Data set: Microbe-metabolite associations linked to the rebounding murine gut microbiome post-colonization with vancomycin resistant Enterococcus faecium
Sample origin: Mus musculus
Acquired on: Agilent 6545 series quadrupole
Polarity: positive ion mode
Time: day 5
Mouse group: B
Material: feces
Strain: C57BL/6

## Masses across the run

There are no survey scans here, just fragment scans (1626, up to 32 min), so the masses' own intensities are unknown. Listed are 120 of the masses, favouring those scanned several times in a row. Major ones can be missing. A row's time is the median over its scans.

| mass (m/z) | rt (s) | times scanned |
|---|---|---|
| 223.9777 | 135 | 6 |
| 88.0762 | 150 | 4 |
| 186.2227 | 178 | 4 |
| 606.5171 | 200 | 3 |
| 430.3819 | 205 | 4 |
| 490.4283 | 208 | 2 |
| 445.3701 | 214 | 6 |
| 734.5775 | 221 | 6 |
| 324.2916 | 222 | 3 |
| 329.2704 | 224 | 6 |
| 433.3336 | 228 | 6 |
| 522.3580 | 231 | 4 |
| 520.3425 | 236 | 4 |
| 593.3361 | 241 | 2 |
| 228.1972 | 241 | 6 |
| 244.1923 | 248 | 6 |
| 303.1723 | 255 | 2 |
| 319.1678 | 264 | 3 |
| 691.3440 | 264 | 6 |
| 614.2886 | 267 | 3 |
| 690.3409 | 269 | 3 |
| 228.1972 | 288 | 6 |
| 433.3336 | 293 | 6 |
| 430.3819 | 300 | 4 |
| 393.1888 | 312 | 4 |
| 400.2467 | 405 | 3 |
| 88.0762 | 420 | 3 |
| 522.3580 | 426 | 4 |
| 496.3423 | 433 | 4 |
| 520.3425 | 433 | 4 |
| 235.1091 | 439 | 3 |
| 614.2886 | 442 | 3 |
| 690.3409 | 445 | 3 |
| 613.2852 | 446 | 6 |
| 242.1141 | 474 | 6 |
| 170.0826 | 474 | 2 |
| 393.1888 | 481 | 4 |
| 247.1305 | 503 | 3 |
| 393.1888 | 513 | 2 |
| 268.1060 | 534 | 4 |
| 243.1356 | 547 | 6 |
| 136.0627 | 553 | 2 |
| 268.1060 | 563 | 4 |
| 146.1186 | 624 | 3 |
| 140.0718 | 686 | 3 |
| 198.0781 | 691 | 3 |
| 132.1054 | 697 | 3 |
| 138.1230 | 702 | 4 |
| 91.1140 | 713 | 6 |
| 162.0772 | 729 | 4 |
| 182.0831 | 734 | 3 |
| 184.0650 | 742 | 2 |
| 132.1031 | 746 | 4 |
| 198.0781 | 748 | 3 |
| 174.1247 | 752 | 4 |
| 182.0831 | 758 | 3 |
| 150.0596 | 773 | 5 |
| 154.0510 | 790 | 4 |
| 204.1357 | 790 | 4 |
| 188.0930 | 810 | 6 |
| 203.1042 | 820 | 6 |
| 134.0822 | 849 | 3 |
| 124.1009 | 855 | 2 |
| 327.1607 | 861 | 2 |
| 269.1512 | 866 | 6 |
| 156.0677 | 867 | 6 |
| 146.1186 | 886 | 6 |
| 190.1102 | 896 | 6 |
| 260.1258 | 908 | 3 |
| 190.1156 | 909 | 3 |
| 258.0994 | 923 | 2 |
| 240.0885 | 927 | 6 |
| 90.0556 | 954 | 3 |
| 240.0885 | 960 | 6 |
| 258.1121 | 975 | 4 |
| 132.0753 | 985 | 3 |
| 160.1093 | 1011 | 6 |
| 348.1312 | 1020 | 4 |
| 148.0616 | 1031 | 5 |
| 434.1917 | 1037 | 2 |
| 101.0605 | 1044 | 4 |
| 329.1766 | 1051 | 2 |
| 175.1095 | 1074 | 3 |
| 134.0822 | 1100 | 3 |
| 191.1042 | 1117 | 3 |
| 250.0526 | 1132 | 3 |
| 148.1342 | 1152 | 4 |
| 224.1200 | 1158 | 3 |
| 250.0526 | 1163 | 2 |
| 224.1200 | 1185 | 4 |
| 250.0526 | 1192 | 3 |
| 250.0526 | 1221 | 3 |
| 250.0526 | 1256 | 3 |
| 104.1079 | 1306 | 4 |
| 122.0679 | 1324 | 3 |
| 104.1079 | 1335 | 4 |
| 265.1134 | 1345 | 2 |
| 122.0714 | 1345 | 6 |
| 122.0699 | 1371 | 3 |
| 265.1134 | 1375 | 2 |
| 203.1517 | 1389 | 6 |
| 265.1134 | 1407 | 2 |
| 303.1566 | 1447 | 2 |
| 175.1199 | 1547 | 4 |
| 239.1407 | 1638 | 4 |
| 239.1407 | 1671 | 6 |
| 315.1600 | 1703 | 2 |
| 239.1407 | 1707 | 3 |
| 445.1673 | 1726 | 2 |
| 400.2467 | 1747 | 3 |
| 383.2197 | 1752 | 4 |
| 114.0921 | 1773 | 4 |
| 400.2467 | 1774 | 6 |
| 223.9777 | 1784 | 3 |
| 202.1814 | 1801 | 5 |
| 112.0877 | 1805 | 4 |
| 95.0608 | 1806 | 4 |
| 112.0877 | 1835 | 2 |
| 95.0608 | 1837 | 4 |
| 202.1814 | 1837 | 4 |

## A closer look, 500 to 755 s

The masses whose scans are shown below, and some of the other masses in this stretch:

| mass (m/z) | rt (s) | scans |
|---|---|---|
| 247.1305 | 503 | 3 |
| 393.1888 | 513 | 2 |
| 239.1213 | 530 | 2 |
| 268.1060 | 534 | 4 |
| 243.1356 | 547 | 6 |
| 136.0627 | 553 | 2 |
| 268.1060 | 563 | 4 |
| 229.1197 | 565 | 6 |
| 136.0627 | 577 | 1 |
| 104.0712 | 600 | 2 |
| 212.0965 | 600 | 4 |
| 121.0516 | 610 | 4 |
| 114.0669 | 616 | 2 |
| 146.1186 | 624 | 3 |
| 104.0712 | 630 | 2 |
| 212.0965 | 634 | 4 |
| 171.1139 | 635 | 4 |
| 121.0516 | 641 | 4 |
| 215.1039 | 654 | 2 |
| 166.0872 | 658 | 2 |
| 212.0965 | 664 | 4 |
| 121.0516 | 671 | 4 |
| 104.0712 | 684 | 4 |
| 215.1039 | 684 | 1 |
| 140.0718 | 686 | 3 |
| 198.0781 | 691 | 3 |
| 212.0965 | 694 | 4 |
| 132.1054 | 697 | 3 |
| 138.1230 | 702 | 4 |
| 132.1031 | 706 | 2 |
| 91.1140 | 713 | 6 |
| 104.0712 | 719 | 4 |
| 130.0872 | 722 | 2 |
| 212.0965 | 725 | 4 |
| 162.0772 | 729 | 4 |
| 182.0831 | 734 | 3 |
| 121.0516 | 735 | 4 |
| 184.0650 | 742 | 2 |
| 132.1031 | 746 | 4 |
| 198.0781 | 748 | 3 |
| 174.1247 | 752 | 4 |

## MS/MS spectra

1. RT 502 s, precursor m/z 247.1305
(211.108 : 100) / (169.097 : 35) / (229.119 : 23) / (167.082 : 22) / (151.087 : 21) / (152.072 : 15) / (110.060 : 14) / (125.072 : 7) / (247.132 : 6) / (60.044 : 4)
Likely formula C10H18N2O5 ([M+H]+, ion C10H19N2O5+).

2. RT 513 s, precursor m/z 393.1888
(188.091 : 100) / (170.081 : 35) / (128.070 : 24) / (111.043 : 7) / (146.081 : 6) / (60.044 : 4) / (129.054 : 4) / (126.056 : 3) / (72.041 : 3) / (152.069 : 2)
Likely formula C16H28N2O9 ([M+H]+, ion C16H29N2O9+). Likely class: Organooxygen compounds.
Fragment ions:
60.044 = C2H6NO+
111.043 = C6H7O2+
128.070 = C6H10NO2+
146.081 = C6H12NO3+
170.081 = C8H12NO3+
188.091 = C8H14NO4+
Ranked candidates for C16H28N2O9 [M+H]+:
11% CC(=O)NC1C(O)C(C)OC(OC2C(O)C(C)OC(O)C2NC(C)=O)C1O (in silico)
3% alpha-FucpNAc-(1->3)-FucpNAc, CC(=O)NC1C(OC2C(O)C(C)OC(O)C2NC(C)=O)OC(C)C(O)C1O
86% something else

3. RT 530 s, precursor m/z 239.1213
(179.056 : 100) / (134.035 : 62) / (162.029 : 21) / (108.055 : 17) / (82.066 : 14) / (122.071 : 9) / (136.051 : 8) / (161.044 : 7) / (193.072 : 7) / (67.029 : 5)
Low-mass fragments fit 67.029 C3H3N2+.

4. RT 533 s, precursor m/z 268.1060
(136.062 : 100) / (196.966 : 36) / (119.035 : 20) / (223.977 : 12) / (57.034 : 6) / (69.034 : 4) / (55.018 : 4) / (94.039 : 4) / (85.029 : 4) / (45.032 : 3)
[M+H]+ of C10H13N5O4: Adenosine, Nc1ncnc2c1ncn2C1OC(CO)C(O)C1O. Likely class: Purine nucleosides.
Fragment ions:
57.034 = C3H5O+
69.034 = C4H5O+
119.035 = C5H3N4+
136.062 = C5H6N5+ protonated adenine
Ranked candidates for C10H13N5O4 [M+H]+:
92% Adenosine, Nc1ncnc2c1ncn2C1OC(CO)C(O)C1O
8% something else

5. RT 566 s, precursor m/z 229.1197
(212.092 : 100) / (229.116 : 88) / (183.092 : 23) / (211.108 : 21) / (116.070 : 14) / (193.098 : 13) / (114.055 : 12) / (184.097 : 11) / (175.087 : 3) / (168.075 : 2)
Tentative formulas, best first: C10H17N2O4+ 0.97. The first would be C10H16N2O4 as [M+H]+. Under C10H17N2O4+: assigned ions: 212.092 C10H14NO4+, 211.108 C10H15N2O3+, 116.070 C5H10NO2+, 114.055 C5H8NO2+. Precursor loses NH3 to 212.092, H2O to 211.108, 2 H2O to 193.098.

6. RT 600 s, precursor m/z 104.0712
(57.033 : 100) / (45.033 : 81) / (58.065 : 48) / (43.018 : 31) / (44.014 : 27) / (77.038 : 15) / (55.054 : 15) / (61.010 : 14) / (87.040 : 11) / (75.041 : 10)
Likely 3-aminoisobutanoic acid, CC(CN)C(=O)O or a close isomer (C4H9NO2, [M+H]+). Likely class: Carboxylic acids and derivatives.
Fragment ions:
43.018 = C2H3O+ (loss of C2H7NO)
44.014 = CH2NO+ (loss of C3H8O)
45.033 = C2H5O+ (loss of C2H5NO)
57.033 = C3H5O+ (loss of CH5NO)
58.065 = C3H8N+ (loss of CH2O2)
Ranked candidates for C4H9NO2 [M+H]+:
44% 3-aminoisobutanoic acid, CC(CN)C(=O)O
56% something else

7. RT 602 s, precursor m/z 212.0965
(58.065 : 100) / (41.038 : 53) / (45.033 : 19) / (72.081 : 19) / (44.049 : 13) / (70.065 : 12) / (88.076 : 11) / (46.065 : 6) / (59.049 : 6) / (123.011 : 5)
Likely C[N+](C)(CCO)CCCS(=O)(=O)[O-] (C7H18NO4S, [M]+). Likely class: Organic sulfonic acids and derivatives.
Fragment ions:
41.038 = C3H5+
44.049 = C2H6N+
45.033 = C2H5O+
46.065 = C2H8N+
58.065 = C3H8N+ dimethyliminium
59.049 = C3H7O+
70.065 = C4H8N+
72.081 = C4H10N+
88.076 = C4H10NO+
123.011 = C3H7O3S+ (loss of C4H11NO)
Ranked candidates for C7H17NO4S [M]+:
81% C[N+](C)(CCO)CCCS(=O)(=O)[O-]
19% something else

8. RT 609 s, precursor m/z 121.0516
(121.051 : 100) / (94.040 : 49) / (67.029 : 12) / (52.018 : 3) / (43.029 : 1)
Likely Purine, c1ncc2nc[nH]c2n1 (C5H4N4, [M+H]+).
Fragment ions:
52.018 = C3H2N+ (loss of C2H3N3)
67.029 = C3H3N2+ (loss of C2H2N2)
94.040 = C4H4N3+ (loss of HCN)
121.051 = C5H5N4+ precursor
Ranked candidates for C5H4N4 [M+H]+:
86% Purine, c1ncc2nc[nH]c2n1
14% something else

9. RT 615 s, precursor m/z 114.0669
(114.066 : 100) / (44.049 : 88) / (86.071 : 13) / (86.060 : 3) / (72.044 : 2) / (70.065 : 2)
Likely Creatinine, CN1CC(=O)NC1=N (C4H7N3O, [M+H]+). Likely class: Carboxylic acids and derivatives.
Fragment ions:
44.049 = C2H6N+ (loss of C2H2N2O)
86.071 = C3H8N3+ (loss of CO)
114.066 = C4H8N3O+ precursor
Ranked candidates for C4H7N3O [M+H]+:
85% Creatinine, CN1CC(=O)NC1=N
15% something else

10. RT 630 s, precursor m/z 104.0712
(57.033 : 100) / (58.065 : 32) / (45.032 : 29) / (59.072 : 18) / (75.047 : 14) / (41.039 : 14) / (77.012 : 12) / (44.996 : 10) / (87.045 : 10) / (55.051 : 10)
Likely 3-aminoisobutanoic acid, CC(CN)C(=O)O (C4H9NO2, [M+H]+). A better scan would help confirm this.
Fragment ions:
41.039 = C3H5+ (loss of CH5NO2)
44.996 = CHO2+ (loss of C3H9N)
57.033 = C3H5O+ (loss of CH5NO)
58.065 = C3H8N+ (loss of CH2O2)
87.045 = C4H7O2+ (loss of NH3)
Ranked candidates for C4H9NO2 [M+H]+:
74% 3-aminoisobutanoic acid, CC(CN)C(=O)O
26% something else

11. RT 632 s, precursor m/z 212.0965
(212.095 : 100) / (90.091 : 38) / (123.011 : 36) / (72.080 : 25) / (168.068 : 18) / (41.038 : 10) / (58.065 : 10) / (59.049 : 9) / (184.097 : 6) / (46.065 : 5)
Ion formula C7H18NO4S+; adduct and structure open. Likely class: Organic sulfonic acids and derivatives.
Fragment ions:
41.038 = C3H5+
46.065 = C2H8N+
58.065 = C3H8N+
59.049 = C3H7O+
72.080 = C4H10N+
90.091 = C4H12NO+
123.011 = C3H7O3S+ (loss of C4H11NO)
168.068 = C5H14NO3S+ (loss of C2H4O)
212.095 = C7H18NO4S+ precursor

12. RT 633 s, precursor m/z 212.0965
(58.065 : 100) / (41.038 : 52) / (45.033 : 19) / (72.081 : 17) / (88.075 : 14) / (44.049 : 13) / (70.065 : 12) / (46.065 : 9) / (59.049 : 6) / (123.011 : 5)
Likely C[N+](C)(CCO)CCCS(=O)(=O)[O-] (C7H18NO4S, [M]+). Likely class: Organic sulfonic acids and derivatives.
Fragment ions:
41.038 = C3H5+
44.049 = C2H6N+
45.033 = C2H5O+
46.065 = C2H8N+
58.065 = C3H8N+ dimethyliminium
59.049 = C3H7O+
70.065 = C4H8N+
72.081 = C4H10N+
88.075 = C4H10NO+
123.011 = C3H7O3S+ (loss of C4H11NO)
Ranked candidates for C7H17NO4S [M]+:
81% C[N+](C)(CCO)CCCS(=O)(=O)[O-]
19% something else

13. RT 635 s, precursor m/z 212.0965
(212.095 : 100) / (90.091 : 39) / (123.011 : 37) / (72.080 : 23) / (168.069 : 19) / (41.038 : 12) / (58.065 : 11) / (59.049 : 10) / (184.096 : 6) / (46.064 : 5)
Ion formula C7H18NO4S+; adduct and structure open. Likely class: Organic sulfonic acids and derivatives.
Fragment ions:
41.038 = C3H5+
46.064 = C2H8N+
58.065 = C3H8N+
59.049 = C3H7O+
72.080 = C4H10N+
90.091 = C4H12NO+
123.011 = C3H7O3S+ (loss of C4H11NO)
168.069 = C5H14NO3S+ (loss of C2H4O)
212.095 = C7H18NO4S+ precursor

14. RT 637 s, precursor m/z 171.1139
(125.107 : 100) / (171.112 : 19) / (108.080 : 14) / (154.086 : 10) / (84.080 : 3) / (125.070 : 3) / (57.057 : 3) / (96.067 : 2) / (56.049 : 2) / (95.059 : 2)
Likely formula C8H14N2O2 ([M+H]+, ion C8H15N2O2+). Likely class: Carboxylic acids and derivatives.
Fragment ions:
108.080 = C7H10N+ (loss of CH5NO2)
125.107 = C7H13N2+ (loss of CH2O2)
154.086 = C8H12NO2+ (loss of NH3)
171.112 = C8H15N2O2+ precursor

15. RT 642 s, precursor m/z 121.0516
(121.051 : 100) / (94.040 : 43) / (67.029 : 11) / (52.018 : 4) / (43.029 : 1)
Likely Purine, c1ncc2nc[nH]c2n1 (C5H4N4, [M+H]+).
Fragment ions:
52.018 = C3H2N+ (loss of C2H3N3)
67.029 = C3H3N2+ (loss of C2H2N2)
94.040 = C4H4N3+ (loss of HCN)
121.051 = C5H5N4+ precursor
Ranked candidates for C5H4N4 [M+H]+:
86% Purine, c1ncc2nc[nH]c2n1
14% something else

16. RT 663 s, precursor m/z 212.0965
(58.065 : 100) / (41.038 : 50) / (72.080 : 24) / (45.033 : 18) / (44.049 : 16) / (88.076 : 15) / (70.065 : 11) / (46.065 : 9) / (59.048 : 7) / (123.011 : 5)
Likely C[N+](C)(CCO)CCCS(=O)(=O)[O-] (C7H18NO4S, [M]+). Likely class: Organic sulfonic acids and derivatives.
Fragment ions:
41.038 = C3H5+
44.049 = C2H6N+
45.033 = C2H5O+
46.065 = C2H8N+
58.065 = C3H8N+ dimethyliminium
59.048 = C3H7O+
70.065 = C4H8N+
72.080 = C4H10N+
88.076 = C4H10NO+
123.011 = C3H7O3S+ (loss of C4H11NO)
Ranked candidates for C7H17NO4S [M]+:
81% C[N+](C)(CCO)CCCS(=O)(=O)[O-]
19% something else

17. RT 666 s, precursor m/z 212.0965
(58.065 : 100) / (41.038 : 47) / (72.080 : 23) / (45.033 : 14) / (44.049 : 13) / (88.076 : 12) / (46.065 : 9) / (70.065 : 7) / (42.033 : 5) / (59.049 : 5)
Likely C[N+](C)(CCO)CCCS(=O)(=O)[O-] (C7H18NO4S, [M]+). Likely class: Organic sulfonic acids and derivatives.
Fragment ions:
41.038 = C3H5+
42.033 = C2H4N+
44.049 = C2H6N+
45.033 = C2H5O+
46.065 = C2H8N+
58.065 = C3H8N+ dimethyliminium
59.049 = C3H7O+
70.065 = C4H8N+
72.080 = C4H10N+
88.076 = C4H10NO+
Ranked candidates for C7H17NO4S [M]+:
81% C[N+](C)(CCO)CCCS(=O)(=O)[O-]
19% something else

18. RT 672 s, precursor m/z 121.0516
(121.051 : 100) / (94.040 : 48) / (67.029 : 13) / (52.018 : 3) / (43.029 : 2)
Likely Purine, c1ncc2nc[nH]c2n1 (C5H4N4, [M+H]+).
Fragment ions:
52.018 = C3H2N+ (loss of C2H3N3)
67.029 = C3H3N2+ (loss of C2H2N2)
94.040 = C4H4N3+ (loss of HCN)
121.051 = C5H5N4+ precursor
Ranked candidates for C5H4N4 [M+H]+:
86% Purine, c1ncc2nc[nH]c2n1
14% something else

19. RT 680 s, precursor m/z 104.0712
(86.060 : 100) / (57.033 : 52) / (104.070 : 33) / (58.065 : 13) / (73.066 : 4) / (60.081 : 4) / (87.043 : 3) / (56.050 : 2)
[M+H]+ of C4H9NO2; a weak lead is 3-aminoisobutanoic acid, CC(CN)C(=O)O or something close to it.
Fragment ions:
57.033 = C3H5O+ (loss of CH5NO)
58.065 = C3H8N+ (loss of CH2O2)
86.060 = C4H8NO+ (loss of H2O)
104.070 = C4H10NO2+ precursor
Ranked candidates for C4H9NO2 [M+H]+:
40% 3-aminoisobutanoic acid, CC(CN)C(=O)O
60% something else

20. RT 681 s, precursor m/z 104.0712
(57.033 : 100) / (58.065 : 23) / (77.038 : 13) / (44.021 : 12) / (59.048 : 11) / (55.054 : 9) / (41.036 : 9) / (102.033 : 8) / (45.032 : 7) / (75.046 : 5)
Likely formula C4H9NO2 ([M+H]+, ion C4H10NO2+). A better scan would help confirm this.
Fragment ions:
57.033 = C3H5O+ (loss of CH5NO)
58.065 = C3H8N+ (loss of CH2O2)
Ranked candidates:
9% 3-aminoisobutanoic acid, CC(CN)C(=O)O as [M+H]+
5% carboxy(trimethyl)azanium, C[N+](C)(C)C(=O)O as [M]+
3% gamma-Aminobutyric acid, NCCCC(=O)O as [M+H]+
83% something else

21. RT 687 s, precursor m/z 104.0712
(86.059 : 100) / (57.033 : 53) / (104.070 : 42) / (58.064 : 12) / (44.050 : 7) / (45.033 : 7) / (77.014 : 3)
[M+H]+ of C4H9NO2; a weak lead is 3-aminoisobutanoic acid, CC(CN)C(=O)O or something close to it.
Fragment ions:
44.050 = C2H6N+ (loss of C2H4O2)
45.033 = C2H5O+ (loss of C2H5NO)
57.033 = C3H5O+ (loss of CH5NO)
86.059 = C4H8NO+ (loss of H2O)
104.070 = C4H10NO2+ precursor
Ranked candidates for C4H9NO2 [M+H]+:
40% 3-aminoisobutanoic acid, CC(CN)C(=O)O
60% something else

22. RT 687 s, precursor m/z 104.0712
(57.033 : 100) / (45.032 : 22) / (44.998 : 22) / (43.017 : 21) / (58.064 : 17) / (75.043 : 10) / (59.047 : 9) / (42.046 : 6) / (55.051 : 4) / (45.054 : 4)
Likely 3-aminoisobutanoic acid, CC(CN)C(=O)O (C4H9NO2, [M+H]+). Likely class: Carboxylic acids and derivatives. A better scan would help confirm this.
Fragment ions:
43.017 = C2H3O+ (loss of C2H7NO)
44.998 = CHO2+ (loss of C3H9N)
57.033 = C3H5O+ (loss of CH5NO)
58.064 = C3H8N+ (loss of CH2O2)
75.043 = C3H7O2+ (loss of CH3N)
Ranked candidates for C4H9NO2 [M+H]+:
80% 3-aminoisobutanoic acid, CC(CN)C(=O)O
20% something else

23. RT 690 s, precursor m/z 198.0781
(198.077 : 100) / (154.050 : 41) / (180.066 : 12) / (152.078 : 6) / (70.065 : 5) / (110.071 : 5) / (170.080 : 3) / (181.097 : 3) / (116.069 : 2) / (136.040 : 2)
Ion formula C9H12NO4+; adduct and structure open. A better scan would help confirm this.
Fragment ions:
70.065 = C4H8N+
136.040 = C7H6NO2+ (loss of C2H6O2)
154.050 = C7H8NO3+ (loss of C2H4O)
170.080 = C8H12NO3+ (loss of CO)
180.066 = C9H10NO3+ (loss of H2O)
198.077 = C9H12NO4+ precursor
Ranked candidates for C9H11NO4 [M+H]+:
10% alapyridaine, CC(C(=O)[O-])[n+]1cc(O)ccc1CO
3% CC(O)C(C(=O)O)n1ccc(=O)cc1 (in silico)
87% something else

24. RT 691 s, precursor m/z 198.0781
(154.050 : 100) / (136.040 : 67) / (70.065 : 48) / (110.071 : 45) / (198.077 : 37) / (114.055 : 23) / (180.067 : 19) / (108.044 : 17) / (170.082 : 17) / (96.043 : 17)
Ion formula C9H12NO4+; adduct and structure open. A better scan would help confirm this.
Fragment ions:
70.065 = C4H8N+
108.044 = C6H6NO+ (loss of C3H6O3)
114.055 = C5H8NO2+ (loss of C4H4O2)
136.040 = C7H6NO2+ (loss of C2H6O2)
154.050 = C7H8NO3+ (loss of C2H4O)
198.077 = C9H12NO4+ precursor
Ranked candidates for C9H11NO4 [M+H]+:
10% alapyridaine, CC(C(=O)[O-])[n+]1cc(O)ccc1CO
3% CC(O)C(C(=O)O)n1ccc(=O)cc1 (in silico)
87% something else

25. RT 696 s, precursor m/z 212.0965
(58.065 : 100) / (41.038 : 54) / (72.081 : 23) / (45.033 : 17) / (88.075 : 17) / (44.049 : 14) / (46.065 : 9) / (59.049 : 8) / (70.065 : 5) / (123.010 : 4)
Likely C[N+](C)(CCO)CCCS(=O)(=O)[O-] (C7H18NO4S, [M]+). Likely class: Organic sulfonic acids and derivatives.
Fragment ions:
41.038 = C3H5+
44.049 = C2H6N+
45.033 = C2H5O+
46.065 = C2H8N+
58.065 = C3H8N+ dimethyliminium
59.049 = C3H7O+
70.065 = C4H8N+
72.081 = C4H10N+
88.075 = C4H10NO+
123.010 = C3H7O3S+ (loss of C4H11NO)
Ranked candidates for C7H17NO4S [M]+:
81% C[N+](C)(CCO)CCCS(=O)(=O)[O-]
19% something else

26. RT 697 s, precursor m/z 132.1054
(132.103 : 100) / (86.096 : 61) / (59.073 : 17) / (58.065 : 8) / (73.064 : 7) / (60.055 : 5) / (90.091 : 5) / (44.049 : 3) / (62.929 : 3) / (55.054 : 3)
Unassigned.

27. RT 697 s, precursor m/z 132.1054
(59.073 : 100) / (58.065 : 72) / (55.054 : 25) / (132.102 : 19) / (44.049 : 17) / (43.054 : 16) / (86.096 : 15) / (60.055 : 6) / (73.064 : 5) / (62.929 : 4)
No confident match or formula.

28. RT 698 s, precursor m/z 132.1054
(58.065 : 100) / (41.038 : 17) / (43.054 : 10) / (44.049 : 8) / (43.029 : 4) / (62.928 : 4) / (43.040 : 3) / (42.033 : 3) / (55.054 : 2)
No confident match or formula.

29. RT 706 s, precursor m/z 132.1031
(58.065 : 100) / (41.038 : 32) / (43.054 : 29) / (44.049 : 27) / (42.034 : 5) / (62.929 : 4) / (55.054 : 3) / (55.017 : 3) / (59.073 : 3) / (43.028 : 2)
Likely Leucine, CC(C)CC(N)C(=O)O or a close isomer (C6H13NO2, [M+H]+). Likely class: Carboxylic acids and derivatives.
Fragment ions:
41.038 = C3H5+ (loss of C3H9NO2)
42.034 = C2H4N+ (loss of C4H10O2)
43.054 = C3H7+ (loss of C3H7NO2)
44.049 = C2H6N+ (loss of C4H8O2)
58.065 = C3H8N+ (loss of C3H6O2)

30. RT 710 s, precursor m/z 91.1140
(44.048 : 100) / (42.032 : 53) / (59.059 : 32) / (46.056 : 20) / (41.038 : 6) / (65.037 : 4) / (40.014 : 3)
Precursor loses C2H7N to 46.056.

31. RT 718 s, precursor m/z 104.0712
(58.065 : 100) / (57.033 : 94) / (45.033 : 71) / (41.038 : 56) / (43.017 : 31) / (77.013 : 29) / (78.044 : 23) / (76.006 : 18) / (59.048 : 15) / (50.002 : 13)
Likely 3-aminoisobutanoic acid, CC(CN)C(=O)O or a close isomer (C4H9NO2, [M+H]+). Likely class: Carboxylic acids and derivatives.
Fragment ions:
41.038 = C3H5+ (loss of CH5NO2)
43.017 = C2H3O+ (loss of C2H7NO)
45.033 = C2H5O+ (loss of C2H5NO)
57.033 = C3H5O+ (loss of CH5NO)
58.065 = C3H8N+ (loss of CH2O2)
Ranked candidates for C4H9NO2 [M+H]+:
44% 3-aminoisobutanoic acid, CC(CN)C(=O)O
56% something else

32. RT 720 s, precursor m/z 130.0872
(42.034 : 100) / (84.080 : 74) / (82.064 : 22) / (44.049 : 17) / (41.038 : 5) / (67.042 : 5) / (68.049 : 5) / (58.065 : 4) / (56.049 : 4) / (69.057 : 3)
[M+H]+ of C6H11NO2; best candidate, uncertain: N-Methyl-L-proline, CN1CCCC1C(=O)O.
Fragment ions:
41.038 = C3H5+ (loss of C3H7NO2)
42.034 = C2H4N+ (loss of C4H8O2)
44.049 = C2H6N+ (loss of C4H6O2)
56.049 = C3H6N+ (loss of C3H6O2)
58.065 = C3H8N+ (loss of C3H4O2)
68.049 = C4H6N+ (loss of C2H6O2)
82.064 = C5H8N+ (loss of CH4O2)
84.080 = C5H10N+ (loss of CH2O2)
Ranked candidates for C6H11NO2 [M+H]+:
54% N-Methyl-L-proline, CN1CCCC1C(=O)O
46% something else

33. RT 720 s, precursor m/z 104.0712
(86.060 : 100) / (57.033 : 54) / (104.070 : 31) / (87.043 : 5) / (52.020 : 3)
[M+H]+ of C4H9NO2; a weak lead is 3-aminoisobutanoic acid, CC(CN)C(=O)O or something close to it.
Fragment ions:
57.033 = C3H5O+ (loss of CH5NO)
86.060 = C4H8NO+ (loss of H2O)
87.043 = C4H7O2+ (loss of NH3)
104.070 = C4H10NO2+ precursor
Ranked candidates for C4H9NO2 [M+H]+:
39% 3-aminoisobutanoic acid, CC(CN)C(=O)O
61% something else

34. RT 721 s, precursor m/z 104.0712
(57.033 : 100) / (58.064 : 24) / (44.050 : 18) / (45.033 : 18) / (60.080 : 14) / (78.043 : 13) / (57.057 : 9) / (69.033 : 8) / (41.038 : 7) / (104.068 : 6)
Likely 3-aminoisobutanoic acid, CC(CN)C(=O)O or a close isomer (C4H9NO2, [M+H]+). Likely class: Carboxylic acids and derivatives.
Fragment ions:
41.038 = C3H5+ (loss of CH5NO2)
44.050 = C2H6N+ (loss of C2H4O2)
45.033 = C2H5O+ (loss of C2H5NO)
57.033 = C3H5O+ (loss of CH5NO)
58.064 = C3H8N+ (loss of CH2O2)
60.080 = C3H10N+ (loss of CO2)
69.033 = C4H5O+ (loss of H2O + NH3)
Ranked candidates for C4H9NO2 [M+H]+:
45% 3-aminoisobutanoic acid, CC(CN)C(=O)O
55% something else

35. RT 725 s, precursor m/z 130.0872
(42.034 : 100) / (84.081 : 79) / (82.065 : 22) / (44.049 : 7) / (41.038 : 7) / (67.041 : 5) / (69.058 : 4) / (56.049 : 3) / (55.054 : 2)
[M+H]+ of C6H11NO2; best candidate, uncertain: N-Methyl-L-proline, CN1CCCC1C(=O)O.
Fragment ions:
41.038 = C3H5+ (loss of C3H7NO2)
42.034 = C2H4N+ (loss of C4H8O2)
44.049 = C2H6N+ (loss of C4H6O2)
82.065 = C5H8N+ (loss of CH4O2)
84.081 = C5H10N+ (loss of CH2O2)
Ranked candidates for C6H11NO2 [M+H]+:
54% N-Methyl-L-proline, CN1CCCC1C(=O)O
46% something else

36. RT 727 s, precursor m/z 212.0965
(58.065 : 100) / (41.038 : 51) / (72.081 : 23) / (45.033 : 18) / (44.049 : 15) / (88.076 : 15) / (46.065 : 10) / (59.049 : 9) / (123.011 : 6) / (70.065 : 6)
Likely C[N+](C)(CCO)CCCS(=O)(=O)[O-] (C7H18NO4S, [M]+). Likely class: Organic sulfonic acids and derivatives.
Fragment ions:
41.038 = C3H5+
44.049 = C2H6N+
45.033 = C2H5O+
46.065 = C2H8N+
58.065 = C3H8N+ dimethyliminium
59.049 = C3H7O+
70.065 = C4H8N+
72.081 = C4H10N+
88.076 = C4H10NO+
123.011 = C3H7O3S+ (loss of C4H11NO)
Ranked candidates for C7H17NO4S [M]+:
81% C[N+](C)(CCO)CCCS(=O)(=O)[O-]
19% something else

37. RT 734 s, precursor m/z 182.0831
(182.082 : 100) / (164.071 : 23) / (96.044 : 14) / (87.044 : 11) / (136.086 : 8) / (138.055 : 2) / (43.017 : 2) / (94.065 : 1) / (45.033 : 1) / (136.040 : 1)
Likely formula C9H11NO3 ([M+H]+, ion C9H12NO3+).
Fragment ions:
43.017 = C2H3O+
45.033 = C2H5O+
87.044 = C4H7O2+ (loss of C5H5NO)
94.065 = C6H8N+ (loss of C3H4O3)
96.044 = C5H6NO+ (loss of C4H6O2)
138.055 = C7H8NO2+ (loss of C2H4O)
164.071 = C9H10NO2+ (loss of H2O)
182.082 = C9H12NO3+ precursor

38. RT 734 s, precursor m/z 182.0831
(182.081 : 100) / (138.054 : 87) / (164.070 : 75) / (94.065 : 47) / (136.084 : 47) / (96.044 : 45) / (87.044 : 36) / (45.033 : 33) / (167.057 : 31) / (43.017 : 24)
Precursor loses H2O to 164.070. Low-mass fragments fit 45.033 C2H5O+.

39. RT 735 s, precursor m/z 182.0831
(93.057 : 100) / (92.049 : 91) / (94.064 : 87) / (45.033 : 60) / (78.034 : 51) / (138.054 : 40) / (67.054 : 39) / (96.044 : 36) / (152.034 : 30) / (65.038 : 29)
Likely formula C9H11NO3 ([M+H]+, ion C9H12NO3+).
Fragment ions:
45.033 = C2H5O+
65.038 = C5H5+
67.054 = C5H7+
78.034 = C5H4N+
92.049 = C6H6N+ (loss of C3H6O3)
93.057 = C6H7N+•
94.064 = C6H8N+ (loss of C3H4O3)
96.044 = C5H6NO+ (loss of C4H6O2)
138.054 = C7H8NO2+ (loss of C2H4O)
152.034 = C7H6NO3+ (loss of C2H6)

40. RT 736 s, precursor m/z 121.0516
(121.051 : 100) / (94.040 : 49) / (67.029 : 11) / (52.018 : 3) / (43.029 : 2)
Likely Purine, c1ncc2nc[nH]c2n1 (C5H4N4, [M+H]+).
Fragment ions:
52.018 = C3H2N+ (loss of C2H3N3)
67.029 = C3H3N2+ (loss of C2H2N2)
94.040 = C4H4N3+ (loss of HCN)
121.051 = C5H5N4+ precursor
Ranked candidates for C5H4N4 [M+H]+:
86% Purine, c1ncc2nc[nH]c2n1
14% something else

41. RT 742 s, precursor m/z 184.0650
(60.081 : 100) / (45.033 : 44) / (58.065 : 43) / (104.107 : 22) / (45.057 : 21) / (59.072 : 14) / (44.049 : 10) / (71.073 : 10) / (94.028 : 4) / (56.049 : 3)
Likely choline sulfate, C[N+](C)(C)CCOS(=O)(=O)[O-] (C5H14NO4S, [M]+). Likely class: Organic sulfuric acids and derivatives.
Fragment ions:
44.049 = C2H6N+
45.033 = C2H5O+
58.065 = C3H8N+ dimethyliminium
60.081 = C3H10N+ protonated trimethylamine
94.028 = C5H4NO+
104.107 = C5H14NO+ choline
Ranked candidates for C5H13NO4S [M]+:
83% choline sulfate, C[N+](C)(C)CCOS(=O)(=O)[O-]
17% something else

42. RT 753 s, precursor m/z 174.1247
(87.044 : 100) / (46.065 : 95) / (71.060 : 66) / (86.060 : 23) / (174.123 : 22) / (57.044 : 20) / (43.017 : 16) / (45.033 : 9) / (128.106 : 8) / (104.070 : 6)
[M+H]+ of C7H15N3O2; best candidate, uncertain: 4-[[amino(dimethylamino)methylidene]amino]butanoic acid, CN(C)C(N)=NCCCC(=O)O. Likely class: Carboxylic acids and derivatives. A better scan would help confirm this.
Fragment ions:
43.017 = C2H3O+
45.033 = C2H5O+
46.065 = C2H8N+
57.044 = C2H5N2+
71.060 = C3H7N2+
86.060 = C4H8NO+ (loss of C3H8N2O)
87.044 = C4H7O2+ (loss of C3H9N3)
104.070 = C4H10NO2+ (loss of C3H6N2)
174.123 = C7H16N3O2+ precursor
Ranked candidates for C7H15N3O2 [M+H]+:
65% 4-[[amino(dimethylamino)methylidene]amino]butanoic acid, CN(C)C(N)=NCCCC(=O)O
35% something else

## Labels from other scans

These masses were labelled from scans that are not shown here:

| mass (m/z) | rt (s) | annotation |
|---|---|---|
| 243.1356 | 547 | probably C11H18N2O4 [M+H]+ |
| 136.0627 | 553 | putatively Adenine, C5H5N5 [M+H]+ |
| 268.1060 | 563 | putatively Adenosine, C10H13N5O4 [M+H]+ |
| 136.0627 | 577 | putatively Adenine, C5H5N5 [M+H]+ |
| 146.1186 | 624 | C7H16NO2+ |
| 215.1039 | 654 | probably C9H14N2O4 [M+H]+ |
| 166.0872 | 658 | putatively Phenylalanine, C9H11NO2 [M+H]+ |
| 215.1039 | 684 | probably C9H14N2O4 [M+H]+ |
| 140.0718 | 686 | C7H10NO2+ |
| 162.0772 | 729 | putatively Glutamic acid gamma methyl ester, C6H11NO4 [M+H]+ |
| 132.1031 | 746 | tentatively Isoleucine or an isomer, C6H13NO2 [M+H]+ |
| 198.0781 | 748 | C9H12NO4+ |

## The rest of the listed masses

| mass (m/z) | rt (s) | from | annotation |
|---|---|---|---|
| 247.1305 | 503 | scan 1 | probably C10H18N2O5 [M+H]+ |
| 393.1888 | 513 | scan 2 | probably C16H28N2O9 [M+H]+ |
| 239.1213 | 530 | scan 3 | unassigned |
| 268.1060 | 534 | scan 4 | Adenosine, C10H13N5O4 [M+H]+ |
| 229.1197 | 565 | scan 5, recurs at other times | unassigned (perhaps background, or a peak's tail) |
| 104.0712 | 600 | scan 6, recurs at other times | likely 3-aminoisobutanoic acid or an isomer, C4H9NO2 [M+H]+ (perhaps background, or a peak's tail) |
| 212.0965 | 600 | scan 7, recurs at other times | likely C[N+](C)(CCO)CCCS(=O)(=O)[O-], C7H18NO4S [M]+, usually a lab contaminant (perhaps background, or a peak's tail) |
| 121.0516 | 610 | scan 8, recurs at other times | likely Purine, C5H4N4 [M+H]+ (perhaps background, or a peak's tail) |
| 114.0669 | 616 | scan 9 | likely Creatinine, C4H7N3O [M+H]+ |
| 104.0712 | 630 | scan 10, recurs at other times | likely 3-aminoisobutanoic acid, C4H9NO2 [M+H]+ (perhaps background, or a peak's tail) |
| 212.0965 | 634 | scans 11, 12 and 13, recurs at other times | likely C[N+](C)(CCO)CCCS(=O)(=O)[O-], C7H18NO4S [M]+, usually a lab contaminant (perhaps background, or a peak's tail) |
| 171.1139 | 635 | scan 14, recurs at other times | probably C8H14N2O2 [M+H]+ (perhaps background, or a peak's tail) |
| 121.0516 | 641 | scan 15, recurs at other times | likely Purine, C5H4N4 [M+H]+ (perhaps background, or a peak's tail) |
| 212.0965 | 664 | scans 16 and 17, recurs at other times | likely C[N+](C)(CCO)CCCS(=O)(=O)[O-], C7H18NO4S [M]+, usually a lab contaminant (perhaps background, or a peak's tail) |
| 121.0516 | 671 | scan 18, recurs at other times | likely Purine, C5H4N4 [M+H]+ (perhaps background, or a peak's tail) |
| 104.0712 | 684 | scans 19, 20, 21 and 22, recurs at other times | likely 3-aminoisobutanoic acid, C4H9NO2 [M+H]+ (perhaps background, or a peak's tail) |
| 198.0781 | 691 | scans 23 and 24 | probably C9H12NO4+ |
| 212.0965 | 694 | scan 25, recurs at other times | likely C[N+](C)(CCO)CCCS(=O)(=O)[O-], C7H18NO4S [M]+, usually a lab contaminant (perhaps background, or a peak's tail) |
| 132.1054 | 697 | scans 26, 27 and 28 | unassigned |
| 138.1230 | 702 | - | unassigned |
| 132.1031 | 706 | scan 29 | likely Leucine or an isomer, C6H13NO2 [M+H]+ |
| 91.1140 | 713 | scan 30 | unassigned |
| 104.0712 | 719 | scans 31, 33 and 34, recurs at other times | likely 3-aminoisobutanoic acid or an isomer, C4H9NO2 [M+H]+ (perhaps background, or a peak's tail) |
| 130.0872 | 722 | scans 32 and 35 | tentatively N-Methyl-L-proline, C6H11NO2 [M+H]+ |
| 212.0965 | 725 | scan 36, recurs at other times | likely C[N+](C)(CCO)CCCS(=O)(=O)[O-], C7H18NO4S [M]+, usually a lab contaminant (perhaps background, or a peak's tail) |
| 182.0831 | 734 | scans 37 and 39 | probably C9H11NO3 [M+H]+ |
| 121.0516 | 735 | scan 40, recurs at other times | likely Purine, C5H4N4 [M+H]+ (perhaps background, or a peak's tail) |
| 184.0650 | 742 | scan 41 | likely choline sulfate, C5H14NO4S [M]+ |
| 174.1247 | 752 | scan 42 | tentatively 4-[[amino(dimethylamino)methylidene]amino]butanoic acid, C7H15N3O2 [M+H]+ |